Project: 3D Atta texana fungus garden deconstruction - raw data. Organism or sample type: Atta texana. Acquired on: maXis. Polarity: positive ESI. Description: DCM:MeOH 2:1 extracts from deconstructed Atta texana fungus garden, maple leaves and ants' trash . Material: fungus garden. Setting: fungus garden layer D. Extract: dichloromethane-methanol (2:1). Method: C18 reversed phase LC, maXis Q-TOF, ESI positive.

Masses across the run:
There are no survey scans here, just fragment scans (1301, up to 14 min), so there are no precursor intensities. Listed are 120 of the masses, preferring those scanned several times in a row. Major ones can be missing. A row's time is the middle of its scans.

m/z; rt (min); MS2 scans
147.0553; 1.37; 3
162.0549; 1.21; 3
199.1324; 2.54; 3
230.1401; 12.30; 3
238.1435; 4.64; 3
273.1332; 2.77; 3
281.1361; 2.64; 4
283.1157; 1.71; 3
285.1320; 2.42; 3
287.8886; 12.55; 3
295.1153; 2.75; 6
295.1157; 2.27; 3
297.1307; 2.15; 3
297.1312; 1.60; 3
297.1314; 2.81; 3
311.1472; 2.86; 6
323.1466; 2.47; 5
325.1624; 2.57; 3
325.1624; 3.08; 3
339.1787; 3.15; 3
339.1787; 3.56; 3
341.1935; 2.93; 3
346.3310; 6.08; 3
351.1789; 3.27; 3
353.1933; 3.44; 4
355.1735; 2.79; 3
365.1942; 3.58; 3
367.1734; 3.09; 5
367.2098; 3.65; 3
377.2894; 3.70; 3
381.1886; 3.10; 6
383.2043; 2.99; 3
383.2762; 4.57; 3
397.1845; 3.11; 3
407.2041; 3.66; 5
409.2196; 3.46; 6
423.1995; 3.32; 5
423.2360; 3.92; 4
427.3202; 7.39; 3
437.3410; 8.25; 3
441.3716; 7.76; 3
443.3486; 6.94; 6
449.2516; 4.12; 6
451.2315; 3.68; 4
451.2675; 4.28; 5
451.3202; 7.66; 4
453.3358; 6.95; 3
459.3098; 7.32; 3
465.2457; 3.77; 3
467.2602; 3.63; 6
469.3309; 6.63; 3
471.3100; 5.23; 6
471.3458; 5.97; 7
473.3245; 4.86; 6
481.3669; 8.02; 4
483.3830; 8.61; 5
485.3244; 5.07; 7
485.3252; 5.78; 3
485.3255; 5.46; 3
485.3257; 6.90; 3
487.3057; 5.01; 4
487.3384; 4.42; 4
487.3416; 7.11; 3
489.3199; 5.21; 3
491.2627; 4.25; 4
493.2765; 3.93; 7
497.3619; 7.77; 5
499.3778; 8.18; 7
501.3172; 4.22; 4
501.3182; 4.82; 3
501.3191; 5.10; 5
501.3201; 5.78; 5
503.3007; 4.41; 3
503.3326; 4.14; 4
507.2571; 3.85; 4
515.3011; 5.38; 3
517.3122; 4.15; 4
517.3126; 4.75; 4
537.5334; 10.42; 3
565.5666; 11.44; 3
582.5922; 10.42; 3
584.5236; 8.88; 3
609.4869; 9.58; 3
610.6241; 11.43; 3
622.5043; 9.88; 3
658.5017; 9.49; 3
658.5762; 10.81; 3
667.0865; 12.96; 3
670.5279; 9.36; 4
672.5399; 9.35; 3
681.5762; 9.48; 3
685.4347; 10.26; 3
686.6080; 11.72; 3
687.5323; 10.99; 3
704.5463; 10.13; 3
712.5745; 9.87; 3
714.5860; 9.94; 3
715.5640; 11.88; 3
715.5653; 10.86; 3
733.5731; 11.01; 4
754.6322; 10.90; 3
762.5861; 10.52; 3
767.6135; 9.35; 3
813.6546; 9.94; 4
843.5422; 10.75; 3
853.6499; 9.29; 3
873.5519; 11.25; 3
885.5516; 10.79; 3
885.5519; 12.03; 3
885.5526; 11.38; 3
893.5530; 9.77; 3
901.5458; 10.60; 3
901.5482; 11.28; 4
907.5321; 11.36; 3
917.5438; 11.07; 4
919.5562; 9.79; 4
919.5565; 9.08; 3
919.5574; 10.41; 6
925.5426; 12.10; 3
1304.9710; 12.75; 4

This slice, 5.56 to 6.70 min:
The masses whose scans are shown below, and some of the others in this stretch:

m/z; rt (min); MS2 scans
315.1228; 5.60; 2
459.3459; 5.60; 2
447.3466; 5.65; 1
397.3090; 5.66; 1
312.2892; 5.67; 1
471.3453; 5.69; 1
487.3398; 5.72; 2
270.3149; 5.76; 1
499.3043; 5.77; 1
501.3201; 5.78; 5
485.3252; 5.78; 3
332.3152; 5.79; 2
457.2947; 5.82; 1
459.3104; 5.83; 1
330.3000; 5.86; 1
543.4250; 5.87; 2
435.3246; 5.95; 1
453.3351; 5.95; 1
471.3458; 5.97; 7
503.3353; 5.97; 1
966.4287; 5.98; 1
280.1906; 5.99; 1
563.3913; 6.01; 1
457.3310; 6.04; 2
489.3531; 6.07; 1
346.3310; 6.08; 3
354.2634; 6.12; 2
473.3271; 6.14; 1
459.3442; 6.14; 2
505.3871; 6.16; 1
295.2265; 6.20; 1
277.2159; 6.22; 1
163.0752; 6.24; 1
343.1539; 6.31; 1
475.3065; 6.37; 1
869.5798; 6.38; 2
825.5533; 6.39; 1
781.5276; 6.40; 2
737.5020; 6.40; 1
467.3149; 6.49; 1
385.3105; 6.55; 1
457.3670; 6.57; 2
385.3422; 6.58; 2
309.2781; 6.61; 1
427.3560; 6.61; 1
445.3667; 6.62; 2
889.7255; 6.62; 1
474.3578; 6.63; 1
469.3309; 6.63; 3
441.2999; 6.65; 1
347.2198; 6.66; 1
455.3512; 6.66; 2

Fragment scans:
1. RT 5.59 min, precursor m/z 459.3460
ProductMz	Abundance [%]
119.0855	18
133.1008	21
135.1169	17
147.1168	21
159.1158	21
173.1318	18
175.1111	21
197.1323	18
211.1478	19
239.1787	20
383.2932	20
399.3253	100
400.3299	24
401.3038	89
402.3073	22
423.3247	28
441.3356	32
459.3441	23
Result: Ion formula C29H47O4+; adduct and structure open. Class: Steroids and steroid derivatives.
Peak assignments:
- m/z 119.0855 C9H11+
- m/z 147.1168 C11H15+
- m/z 159.1158 C12H15+
- m/z 173.1318 C13H17+
- m/z 175.1111 C12H15O+
- m/z 197.1323 C15H17+
- m/z 211.1478 C16H19+
- m/z 239.1787 C18H23+
- m/z 383.2932 C26H39O2+ (C3H8O2 lost)
- m/z 399.3253 C27H43O2+ (C2H4O2 lost)
- m/z 401.3038 C26H41O3+ (C3H6O lost)
- m/z 423.3247 C29H43O2+ (2 H2O lost)
- m/z 441.3356 C29H45O3+ (H2O lost)
- m/z 459.3441 precursor

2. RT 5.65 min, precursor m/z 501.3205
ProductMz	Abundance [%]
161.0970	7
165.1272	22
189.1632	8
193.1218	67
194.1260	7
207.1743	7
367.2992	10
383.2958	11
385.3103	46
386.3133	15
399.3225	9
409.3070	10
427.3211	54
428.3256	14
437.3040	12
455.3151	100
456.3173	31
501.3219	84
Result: Ion C30H45O6+, likely [M+H]+ of C30H44O6; structure open.
Peak assignments:
- m/z 165.1272 C11H17O+
- m/z 189.1632 C14H21+
- m/z 193.1218 C12H17O2+
- m/z 207.1743 C14H23O+
- m/z 367.2992 C26H39O+
- m/z 383.2958 C26H39O2+
- m/z 385.3103 C26H41O2+
- m/z 427.3211 C28H43O3+ (C2H2O3 lost)
- m/z 437.3040 C29H41O3+ (CH2O2 + H2O lost)
- m/z 455.3151 C29H43O4+ (CH2O2 lost)
- m/z 501.3219 precursor

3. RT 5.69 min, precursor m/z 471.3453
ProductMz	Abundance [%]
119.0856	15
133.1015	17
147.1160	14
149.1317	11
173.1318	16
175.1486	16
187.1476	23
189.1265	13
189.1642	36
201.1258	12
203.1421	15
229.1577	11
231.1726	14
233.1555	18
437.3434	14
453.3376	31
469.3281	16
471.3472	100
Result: Ion formula C30H47O4+; adduct and structure open.
Peak assignments:
- m/z 119.0856 C9H11+
- m/z 147.1160 C11H15+
- m/z 149.1317 C11H17+
- m/z 173.1318 C13H17+
- m/z 175.1486 C13H19+
- m/z 187.1476 C14H19+
- m/z 189.1265 C13H17O+
- m/z 189.1642 C14H21+
- m/z 203.1421 C14H19O+
- m/z 229.1577 C16H21O+
- m/z 453.3376 C30H45O3+ (H2O lost)
- m/z 471.3472 precursor

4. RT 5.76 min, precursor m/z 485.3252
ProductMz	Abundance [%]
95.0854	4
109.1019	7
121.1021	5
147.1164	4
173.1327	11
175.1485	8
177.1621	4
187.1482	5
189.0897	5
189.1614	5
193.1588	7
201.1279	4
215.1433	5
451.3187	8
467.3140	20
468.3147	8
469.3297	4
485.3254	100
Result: Ion C30H45O5+, likely [M+H]+ of C30H44O5; structure open.
Peak assignments:
- m/z 95.0854 C7H11+
- m/z 109.1019 C8H13+
- m/z 147.1164 C11H15+
- m/z 173.1327 C13H17+
- m/z 175.1485 C13H19+
- m/z 187.1482 C14H19+
- m/z 193.1588 C13H21O+
- m/z 201.1279 C14H17O+
- m/z 215.1433 C15H19O+
- m/z 467.3140 C30H43O4+ (H2O lost)
- m/z 485.3254 precursor

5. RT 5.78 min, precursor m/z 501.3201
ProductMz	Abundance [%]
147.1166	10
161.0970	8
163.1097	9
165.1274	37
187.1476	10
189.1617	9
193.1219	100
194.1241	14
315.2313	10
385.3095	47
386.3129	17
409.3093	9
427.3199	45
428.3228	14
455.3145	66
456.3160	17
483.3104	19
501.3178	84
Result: Ion C30H45O6+, likely [M+H]+ of C30H44O6; structure open.
Peak assignments:
- m/z 147.1166 C11H15+
- m/z 165.1274 C11H17O+
- m/z 187.1476 C14H19+
- m/z 193.1219 C12H17O2+
- m/z 315.2313 C21H31O2+
- m/z 385.3095 C26H41O2+
- m/z 409.3093 C28H41O2+ (C2H4O4 lost)
- m/z 427.3199 C28H43O3+ (C2H2O3 lost)
- m/z 455.3145 C29H43O4+ (CH2O2 lost)
- m/z 483.3104 C30H43O5+ (H2O lost)
- m/z 501.3178 precursor

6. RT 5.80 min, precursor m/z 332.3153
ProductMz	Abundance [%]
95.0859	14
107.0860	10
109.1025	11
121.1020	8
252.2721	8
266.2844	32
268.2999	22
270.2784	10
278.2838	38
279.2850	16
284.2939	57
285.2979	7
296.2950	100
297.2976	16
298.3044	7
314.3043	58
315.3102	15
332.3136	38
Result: Ion C19H42NO3+, likely [M+H]+ of C19H41NO3; structure open.
Peak assignments:
- m/z 95.0859 C7H11+
- m/z 107.0860 C8H11+
- m/z 266.2844 C18H36N+
- m/z 268.2999 C18H38N+ (CH2O2 + H2O lost)
- m/z 270.2784 C17H36NO+ (C2H6O2 lost)
- m/z 278.2838 C19H36N+ (3 H2O lost)
- m/z 284.2939 C18H38NO+ (CH4O2 lost)
- m/z 296.2950 C19H38NO+ (2 H2O lost)
- m/z 314.3043 C19H40NO2+ (H2O lost)
- m/z 332.3136 precursor

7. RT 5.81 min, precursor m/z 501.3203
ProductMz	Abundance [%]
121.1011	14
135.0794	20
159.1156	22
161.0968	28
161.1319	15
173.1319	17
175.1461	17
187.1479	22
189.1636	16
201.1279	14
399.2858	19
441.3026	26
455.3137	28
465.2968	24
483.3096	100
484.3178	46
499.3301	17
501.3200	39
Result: Ion formula C30H45O6+; adduct and structure open.
Peak assignments:
- m/z 135.0794 C9H11O+
- m/z 161.0968 C11H13O+
- m/z 161.1319 C12H17+
- m/z 173.1319 C13H17+
- m/z 187.1479 C14H19+
- m/z 189.1636 C14H21+
- m/z 201.1279 C14H17O+
- m/z 455.3137 C29H43O4+ (CH2O2 lost)
- m/z 483.3096 C30H43O5+ (H2O lost)
- m/z 484.3178 C30H44O5+•
- m/z 501.3200 precursor

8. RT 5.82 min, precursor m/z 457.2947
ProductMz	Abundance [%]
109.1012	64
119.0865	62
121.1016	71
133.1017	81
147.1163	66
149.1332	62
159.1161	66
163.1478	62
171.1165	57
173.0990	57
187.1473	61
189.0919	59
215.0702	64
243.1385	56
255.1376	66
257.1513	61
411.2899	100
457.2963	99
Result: Ion C28H41O5+, likely [M+H]+ of C28H40O5; structure open.
Possible structures for C28H42O6 [M+H-H2O]+ (probability):
- Ambruticin, CCC1OC(C(C)=CC(C)C=CC2C(C)C2C=CC2OC(CC(=O)O)CC(O)C2O)CC=C1C 0.12
- something else 0.88
Peak assignments:
- m/z 109.1012 C8H13+
- m/z 147.1163 C11H15+
- m/z 149.1332 C11H17+
- m/z 159.1161 C12H15+
- m/z 163.1478 C12H19+
- m/z 171.1165 C13H15+
- m/z 187.1473 C14H19+
- m/z 215.0702 C13H11O3+
- m/z 243.1385 C16H19O2+
- m/z 255.1376 C17H19O2+
- m/z 411.2899 C27H39O3+ (CH2O2 lost)
- m/z 457.2963 precursor

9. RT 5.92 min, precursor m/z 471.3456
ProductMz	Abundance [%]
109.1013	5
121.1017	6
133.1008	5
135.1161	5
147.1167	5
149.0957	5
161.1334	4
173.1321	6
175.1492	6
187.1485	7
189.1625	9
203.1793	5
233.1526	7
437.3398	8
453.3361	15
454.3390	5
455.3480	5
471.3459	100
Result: Ion formula C30H47O4+; adduct and structure open.
Peak assignments:
- m/z 109.1013 C8H13+
- m/z 147.1167 C11H15+
- m/z 149.0957 C10H13O+
- m/z 173.1321 C13H17+
- m/z 187.1485 C14H19+
- m/z 203.1793 C15H23+
- m/z 233.1526 C15H21O2+
- m/z 453.3361 C30H45O3+ (H2O lost)
- m/z 471.3459 precursor

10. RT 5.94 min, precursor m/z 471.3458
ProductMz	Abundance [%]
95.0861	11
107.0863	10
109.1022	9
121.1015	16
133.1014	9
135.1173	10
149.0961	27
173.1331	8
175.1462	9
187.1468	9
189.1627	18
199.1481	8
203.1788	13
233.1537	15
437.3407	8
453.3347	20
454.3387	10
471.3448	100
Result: Ion C30H47O4+, likely [M+H]+ of C30H46O4; structure open.
Possible structures for C30H46O4 [M+H]+ (probability):
- enoxolone, CC1(C(=O)O)CCC2(C)CCC3(C)C(=CC(=O)C4C5(C)CCC(O)C(C)(C)C5CCC43C)C2C1 0.15
- C=C(C)C1CCC2(C(=O)O)CCC3(C)C(CCC4C5(C)CCC(=O)C(C)(C)C5C(O)CC43C)C12 0.14
- 11-Keto-beta-boswellic acid, CC1CCC2(C)CCC3(C)C(=CC(=O)C4C5(C)CCC(O)C(C)(C(=O)O)C5CCC43C)C2C1C 0.06
- something else 0.65
Peak assignments:
- m/z 95.0861 C7H11+
- m/z 107.0863 C8H11+
- m/z 149.0961 C10H13O+
- m/z 173.1331 C13H17+
- m/z 189.1627 C14H21+
- m/z 199.1481 C15H19+
- m/z 203.1788 C15H23+
- m/z 233.1537 C15H21O2+
- m/z 453.3347 C30H45O3+ (H2O lost)
- m/z 471.3448 precursor

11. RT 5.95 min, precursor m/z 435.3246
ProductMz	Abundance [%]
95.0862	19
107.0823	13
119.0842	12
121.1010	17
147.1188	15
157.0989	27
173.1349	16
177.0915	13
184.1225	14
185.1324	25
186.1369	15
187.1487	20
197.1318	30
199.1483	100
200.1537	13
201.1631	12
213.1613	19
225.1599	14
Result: Appears at about the same time as scan 10, and together they fit one molecule, C30H46O4, as [M+H]+ there and [M+H-2H2O]+ here. That would make the ion C30H43O2+.
Peak assignments:
- m/z 95.0862 C7H11+
- m/z 177.0915 C11H13O2+
- m/z 185.1324 C14H17+
- m/z 187.1487 C14H19+
- m/z 197.1318 C15H17+
- m/z 199.1483 C15H19+
- m/z 201.1631 C15H21+

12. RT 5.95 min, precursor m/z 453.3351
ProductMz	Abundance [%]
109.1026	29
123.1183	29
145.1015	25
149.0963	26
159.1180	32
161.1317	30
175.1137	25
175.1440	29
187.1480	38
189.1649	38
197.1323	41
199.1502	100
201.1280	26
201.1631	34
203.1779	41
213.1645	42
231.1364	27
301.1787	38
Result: Elutes with scan 10, and the two masses fit one molecule, C30H46O4, as [M+H]+ there and [M+H-H2O]+ here. So this ion is probably C30H45O3+.

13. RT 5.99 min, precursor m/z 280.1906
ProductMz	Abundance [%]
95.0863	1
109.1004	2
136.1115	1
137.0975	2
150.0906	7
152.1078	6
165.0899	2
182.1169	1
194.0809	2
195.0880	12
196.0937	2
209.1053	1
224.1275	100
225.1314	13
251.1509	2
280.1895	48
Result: Ion C16H26NO3+, likely [M+H]+ of C16H25NO3; structure open.
Peak assignments:
- m/z 150.0906 C9H12NO+
- m/z 152.1078 C9H14NO+
- m/z 195.0880 C10H13NO3+•
- m/z 224.1275 C12H18NO3+ (C4H8 lost)
- m/z 280.1895 precursor

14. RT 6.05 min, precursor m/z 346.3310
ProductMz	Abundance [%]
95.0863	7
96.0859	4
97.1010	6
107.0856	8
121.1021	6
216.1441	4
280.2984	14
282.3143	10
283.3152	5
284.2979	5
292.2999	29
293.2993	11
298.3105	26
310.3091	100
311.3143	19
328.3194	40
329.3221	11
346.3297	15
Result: Ion C20H44NO3+, likely [M+H]+ of C20H43NO3; structure open.
Peak assignments:
- m/z 95.0863 C7H11+
- m/z 97.1010 C7H13+
- m/z 107.0856 C8H11+
- m/z 280.2984 C19H38N+
- m/z 282.3143 C19H40N+ (CH2O2 + H2O lost)
- m/z 292.2999 C20H38N+ (3 H2O lost)
- m/z 298.3105 C19H40NO+ (CH4O2 lost)
- m/z 310.3091 C20H40NO+ (2 H2O lost)
- m/z 328.3194 C20H42NO2+ (H2O lost)
- m/z 346.3297 precursor

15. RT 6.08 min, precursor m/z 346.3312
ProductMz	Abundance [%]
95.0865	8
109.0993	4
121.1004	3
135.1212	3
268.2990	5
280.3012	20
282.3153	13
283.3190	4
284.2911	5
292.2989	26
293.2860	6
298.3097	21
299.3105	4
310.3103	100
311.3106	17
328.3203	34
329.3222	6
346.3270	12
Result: Ion C20H44NO3+, likely [M+H]+ of C20H43NO3; structure open.
Peak assignments:
- m/z 268.2990 C18H38N+ (C2H6O3 lost)
- m/z 282.3153 C19H40N+ (CH2O2 + H2O lost)
- m/z 292.2989 C20H38N+ (3 H2O lost)
- m/z 298.3097 C19H40NO+ (CH4O2 lost)
- m/z 310.3103 C20H40NO+ (2 H2O lost)
- m/z 328.3203 C20H42NO2+ (H2O lost)

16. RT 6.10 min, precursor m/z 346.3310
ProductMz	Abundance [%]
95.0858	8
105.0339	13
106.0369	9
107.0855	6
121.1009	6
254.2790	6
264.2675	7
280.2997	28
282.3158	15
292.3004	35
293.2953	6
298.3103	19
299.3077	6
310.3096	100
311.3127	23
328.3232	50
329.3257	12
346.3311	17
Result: Ion C20H44NO3+, likely [M+H]+ of C20H43NO3; structure open.
Peak assignments:
- m/z 95.0858 C7H11+
- m/z 107.0855 C8H11+
- m/z 264.2675 C18H34N+
- m/z 280.2997 C19H38N+
- m/z 282.3158 C19H40N+ (CH2O2 + H2O lost)
- m/z 292.3004 C20H38N+ (3 H2O lost)
- m/z 298.3103 C19H40NO+ (CH4O2 lost)
- m/z 310.3096 C20H40NO+ (2 H2O lost)
- m/z 346.3311 precursor

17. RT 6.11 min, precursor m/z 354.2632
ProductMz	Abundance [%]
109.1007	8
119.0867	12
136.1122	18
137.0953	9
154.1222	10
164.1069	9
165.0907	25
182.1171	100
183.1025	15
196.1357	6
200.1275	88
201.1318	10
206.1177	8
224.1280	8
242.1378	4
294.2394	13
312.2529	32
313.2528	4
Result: Ion formula C20H36NO4+; adduct and structure open.
Peak assignments:
- m/z 109.1007 C8H13+
- m/z 136.1122 C9H14N+
- m/z 137.0953 C9H13O+
- m/z 154.1222 C9H16NO+
- m/z 164.1069 C10H14NO+
- m/z 165.0907 C10H13O2+
- m/z 182.1171 C10H16NO2+
- m/z 200.1275 C10H18NO3+
- m/z 224.1280 C12H18NO3+
- m/z 242.1378 C12H20NO4+
- m/z 312.2529 C18H34NO3+ (C2H2O lost)

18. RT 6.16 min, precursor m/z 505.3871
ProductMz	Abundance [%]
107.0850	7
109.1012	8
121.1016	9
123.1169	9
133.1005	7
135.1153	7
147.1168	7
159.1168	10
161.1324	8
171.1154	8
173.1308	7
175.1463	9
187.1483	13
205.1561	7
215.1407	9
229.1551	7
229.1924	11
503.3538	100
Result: Ion formula probably C31H53O5+. Much of the strong signal is not assigned to this ion.

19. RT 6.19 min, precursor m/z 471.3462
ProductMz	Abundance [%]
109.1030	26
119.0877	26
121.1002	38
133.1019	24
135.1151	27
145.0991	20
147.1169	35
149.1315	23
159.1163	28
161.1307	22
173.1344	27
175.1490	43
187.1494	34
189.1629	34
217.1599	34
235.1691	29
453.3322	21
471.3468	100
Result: Ion formula C30H47O4+; adduct and structure open. Class: Prenol lipids.
Possible structures for C30H46O4 [M+H]+ (probability):
- enoxolone, CC1(C(=O)O)CCC2(C)CCC3(C)C(=CC(=O)C4C5(C)CCC(O)C(C)(C)C5CCC43C)C2C1 0.24
- something else 0.76
Peak assignments:
- m/z 147.1169 C11H15+
- m/z 149.1315 C11H17+
- m/z 159.1163 C12H15+
- m/z 175.1490 C13H19+
- m/z 189.1629 C14H21+
- m/z 235.1691 C15H23O2+
- m/z 471.3468 precursor

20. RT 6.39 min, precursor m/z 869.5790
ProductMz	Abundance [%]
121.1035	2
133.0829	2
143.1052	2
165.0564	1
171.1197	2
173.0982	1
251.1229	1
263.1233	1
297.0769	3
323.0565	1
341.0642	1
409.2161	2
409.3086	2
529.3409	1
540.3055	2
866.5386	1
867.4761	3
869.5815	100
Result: Ion formula probably C42H86NaO16+. This ion alone may not settle the call.

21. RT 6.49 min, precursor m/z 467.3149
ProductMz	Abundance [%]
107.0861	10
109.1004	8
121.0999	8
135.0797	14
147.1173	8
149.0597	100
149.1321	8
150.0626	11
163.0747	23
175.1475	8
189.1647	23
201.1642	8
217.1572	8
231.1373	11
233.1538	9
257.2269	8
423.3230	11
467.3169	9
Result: Ion formula C30H43O4+; adduct and structure open.
Peak assignments:
- m/z 107.0861 C8H11+
- m/z 109.1004 C8H13+
- m/z 135.0797 C9H11O+
- m/z 147.1173 C11H15+
- m/z 149.0597 C9H9O2+
- m/z 149.1321 C11H17+
- m/z 163.0747 C10H11O2+
- m/z 175.1475 C13H19+
- m/z 201.1642 C15H21+
- m/z 231.1373 C15H19O2+
- m/z 233.1538 C15H21O2+
- m/z 257.2269 C19H29+
- m/z 467.3169 precursor

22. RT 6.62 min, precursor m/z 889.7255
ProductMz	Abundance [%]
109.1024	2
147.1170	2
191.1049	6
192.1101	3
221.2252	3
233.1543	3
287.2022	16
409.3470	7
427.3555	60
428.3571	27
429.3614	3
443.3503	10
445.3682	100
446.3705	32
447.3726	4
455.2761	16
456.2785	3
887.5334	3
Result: Ion formula C58H97O6+; adduct and structure open. Class: Steroids and steroid derivatives.
Peak assignments:
- m/z 409.3470 C29H45O+
- m/z 427.3555 C29H47O2+
- m/z 443.3503 C29H47O3+
- m/z 445.3682 C29H49O3+

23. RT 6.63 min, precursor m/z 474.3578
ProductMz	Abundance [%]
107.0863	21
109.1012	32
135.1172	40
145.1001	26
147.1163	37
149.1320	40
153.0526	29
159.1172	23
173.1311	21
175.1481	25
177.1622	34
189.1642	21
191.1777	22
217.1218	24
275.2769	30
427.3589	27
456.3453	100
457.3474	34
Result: Ion formula C29H48NO4+; adduct and structure open.
Peak assignments:
- m/z 107.0863 C8H11+
- m/z 109.1012 C8H13+
- m/z 147.1163 C11H15+
- m/z 149.1320 C11H17+
- m/z 159.1172 C12H15+
- m/z 175.1481 C13H19+
- m/z 189.1642 C14H21+
- m/z 217.1218 C14H17O2+
- m/z 456.3453 C29H46NO3+ (H2O lost)

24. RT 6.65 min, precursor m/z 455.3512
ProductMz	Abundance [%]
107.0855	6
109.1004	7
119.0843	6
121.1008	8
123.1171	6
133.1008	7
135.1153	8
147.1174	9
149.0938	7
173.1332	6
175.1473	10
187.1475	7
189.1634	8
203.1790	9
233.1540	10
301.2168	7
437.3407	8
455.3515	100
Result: Level 3: related to the [M+H-2H2O]+ ion of Obeticholic acid, CCC1C(O)C2C3CCC(C(C)CCC(=O)O)C3(C)CCC2C2(C)CCC(O)CC12, with +C4H6O (+70.0419 Da). That gives C30H47O3+. Treat the relationship as a lead only.
Peak assignments:
- m/z 107.0855 C8H11+
- m/z 109.1004 C8H13+
- m/z 123.1171 C9H15+
- m/z 147.1174 C11H15+
- m/z 173.1332 C13H17+
- m/z 175.1473 C13H19+
- m/z 187.1475 C14H19+
- m/z 189.1634 C14H21+
- m/z 203.1790 C15H23+
- m/z 233.1540 C15H21O2+
- m/z 455.3515 precursor

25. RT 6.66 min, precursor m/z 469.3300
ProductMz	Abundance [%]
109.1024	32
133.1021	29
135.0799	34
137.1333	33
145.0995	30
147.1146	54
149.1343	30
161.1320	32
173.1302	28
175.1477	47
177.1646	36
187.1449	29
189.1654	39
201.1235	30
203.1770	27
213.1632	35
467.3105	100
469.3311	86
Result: Ion formula C30H45O4+; adduct and structure open.

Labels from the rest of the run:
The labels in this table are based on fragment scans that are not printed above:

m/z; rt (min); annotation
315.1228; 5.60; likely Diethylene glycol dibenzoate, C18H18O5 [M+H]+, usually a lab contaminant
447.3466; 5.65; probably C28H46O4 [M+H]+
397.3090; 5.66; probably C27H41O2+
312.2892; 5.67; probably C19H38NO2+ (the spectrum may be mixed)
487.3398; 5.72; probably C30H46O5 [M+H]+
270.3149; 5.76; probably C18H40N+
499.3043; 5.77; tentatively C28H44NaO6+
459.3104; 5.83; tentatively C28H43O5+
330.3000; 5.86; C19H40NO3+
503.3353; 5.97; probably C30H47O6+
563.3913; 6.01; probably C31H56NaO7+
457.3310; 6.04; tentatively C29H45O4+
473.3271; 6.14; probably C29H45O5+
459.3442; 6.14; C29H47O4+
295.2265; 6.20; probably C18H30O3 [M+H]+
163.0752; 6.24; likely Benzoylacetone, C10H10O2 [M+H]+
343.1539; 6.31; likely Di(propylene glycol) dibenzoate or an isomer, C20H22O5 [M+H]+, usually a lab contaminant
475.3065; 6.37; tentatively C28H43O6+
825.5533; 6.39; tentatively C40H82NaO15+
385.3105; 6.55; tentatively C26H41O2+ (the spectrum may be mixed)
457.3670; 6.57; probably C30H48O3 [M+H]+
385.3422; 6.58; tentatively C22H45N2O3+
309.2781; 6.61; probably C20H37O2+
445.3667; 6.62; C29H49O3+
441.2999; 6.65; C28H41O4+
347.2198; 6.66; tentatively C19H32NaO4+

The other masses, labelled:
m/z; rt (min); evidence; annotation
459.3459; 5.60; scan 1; C29H47O4+
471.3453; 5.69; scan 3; C30H47O4+
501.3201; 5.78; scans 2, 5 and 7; probably C30H44O6 [M+H]+
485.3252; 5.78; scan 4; probably C30H44O5 [M+H]+
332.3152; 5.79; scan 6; probably C19H41NO3 [M+H]+
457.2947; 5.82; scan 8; probably C28H40O5 [M+H]+
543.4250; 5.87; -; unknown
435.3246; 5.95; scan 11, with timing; probably [M+H-2H2O]+ of the molecule that gives 471.3458 (C30H46O4)
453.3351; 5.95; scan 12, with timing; probably [M+H-H2O]+ of the molecule that gives 471.3458 (C30H46O4)
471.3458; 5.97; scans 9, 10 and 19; probably C30H46O4 [M+H]+
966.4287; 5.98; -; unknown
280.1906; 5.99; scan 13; probably C16H25NO3 [M+H]+
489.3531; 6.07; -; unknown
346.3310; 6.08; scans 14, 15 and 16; probably C20H43NO3 [M+H]+
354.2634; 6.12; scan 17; C20H36NO4+
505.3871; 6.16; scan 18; tentatively C31H53O5+ (the spectrum may be mixed)
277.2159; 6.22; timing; probably [M+H-H2O]+ of the molecule that gives 295.2265 (C18H30O3)
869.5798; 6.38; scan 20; tentatively C42H86NaO16+
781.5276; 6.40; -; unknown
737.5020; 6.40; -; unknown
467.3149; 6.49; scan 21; C30H43O4+
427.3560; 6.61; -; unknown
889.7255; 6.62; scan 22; C58H97O6+
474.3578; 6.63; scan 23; C29H48NO4+
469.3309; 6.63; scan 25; probably C30H45O4+
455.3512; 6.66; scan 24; C30H47O3+

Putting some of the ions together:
- At 5.97 min, 3 masses probably come from one molecule, C30H46O4: 471.3458 [M+H]+, 453.3351 [M+H-H2O]+ and 435.3246 [M+H-2H2O]+.
- At 6.20 min, 2 masses probably come from one molecule, C18H30O3: 295.2265 [M+H]+ and 277.2159 [M+H-H2O]+.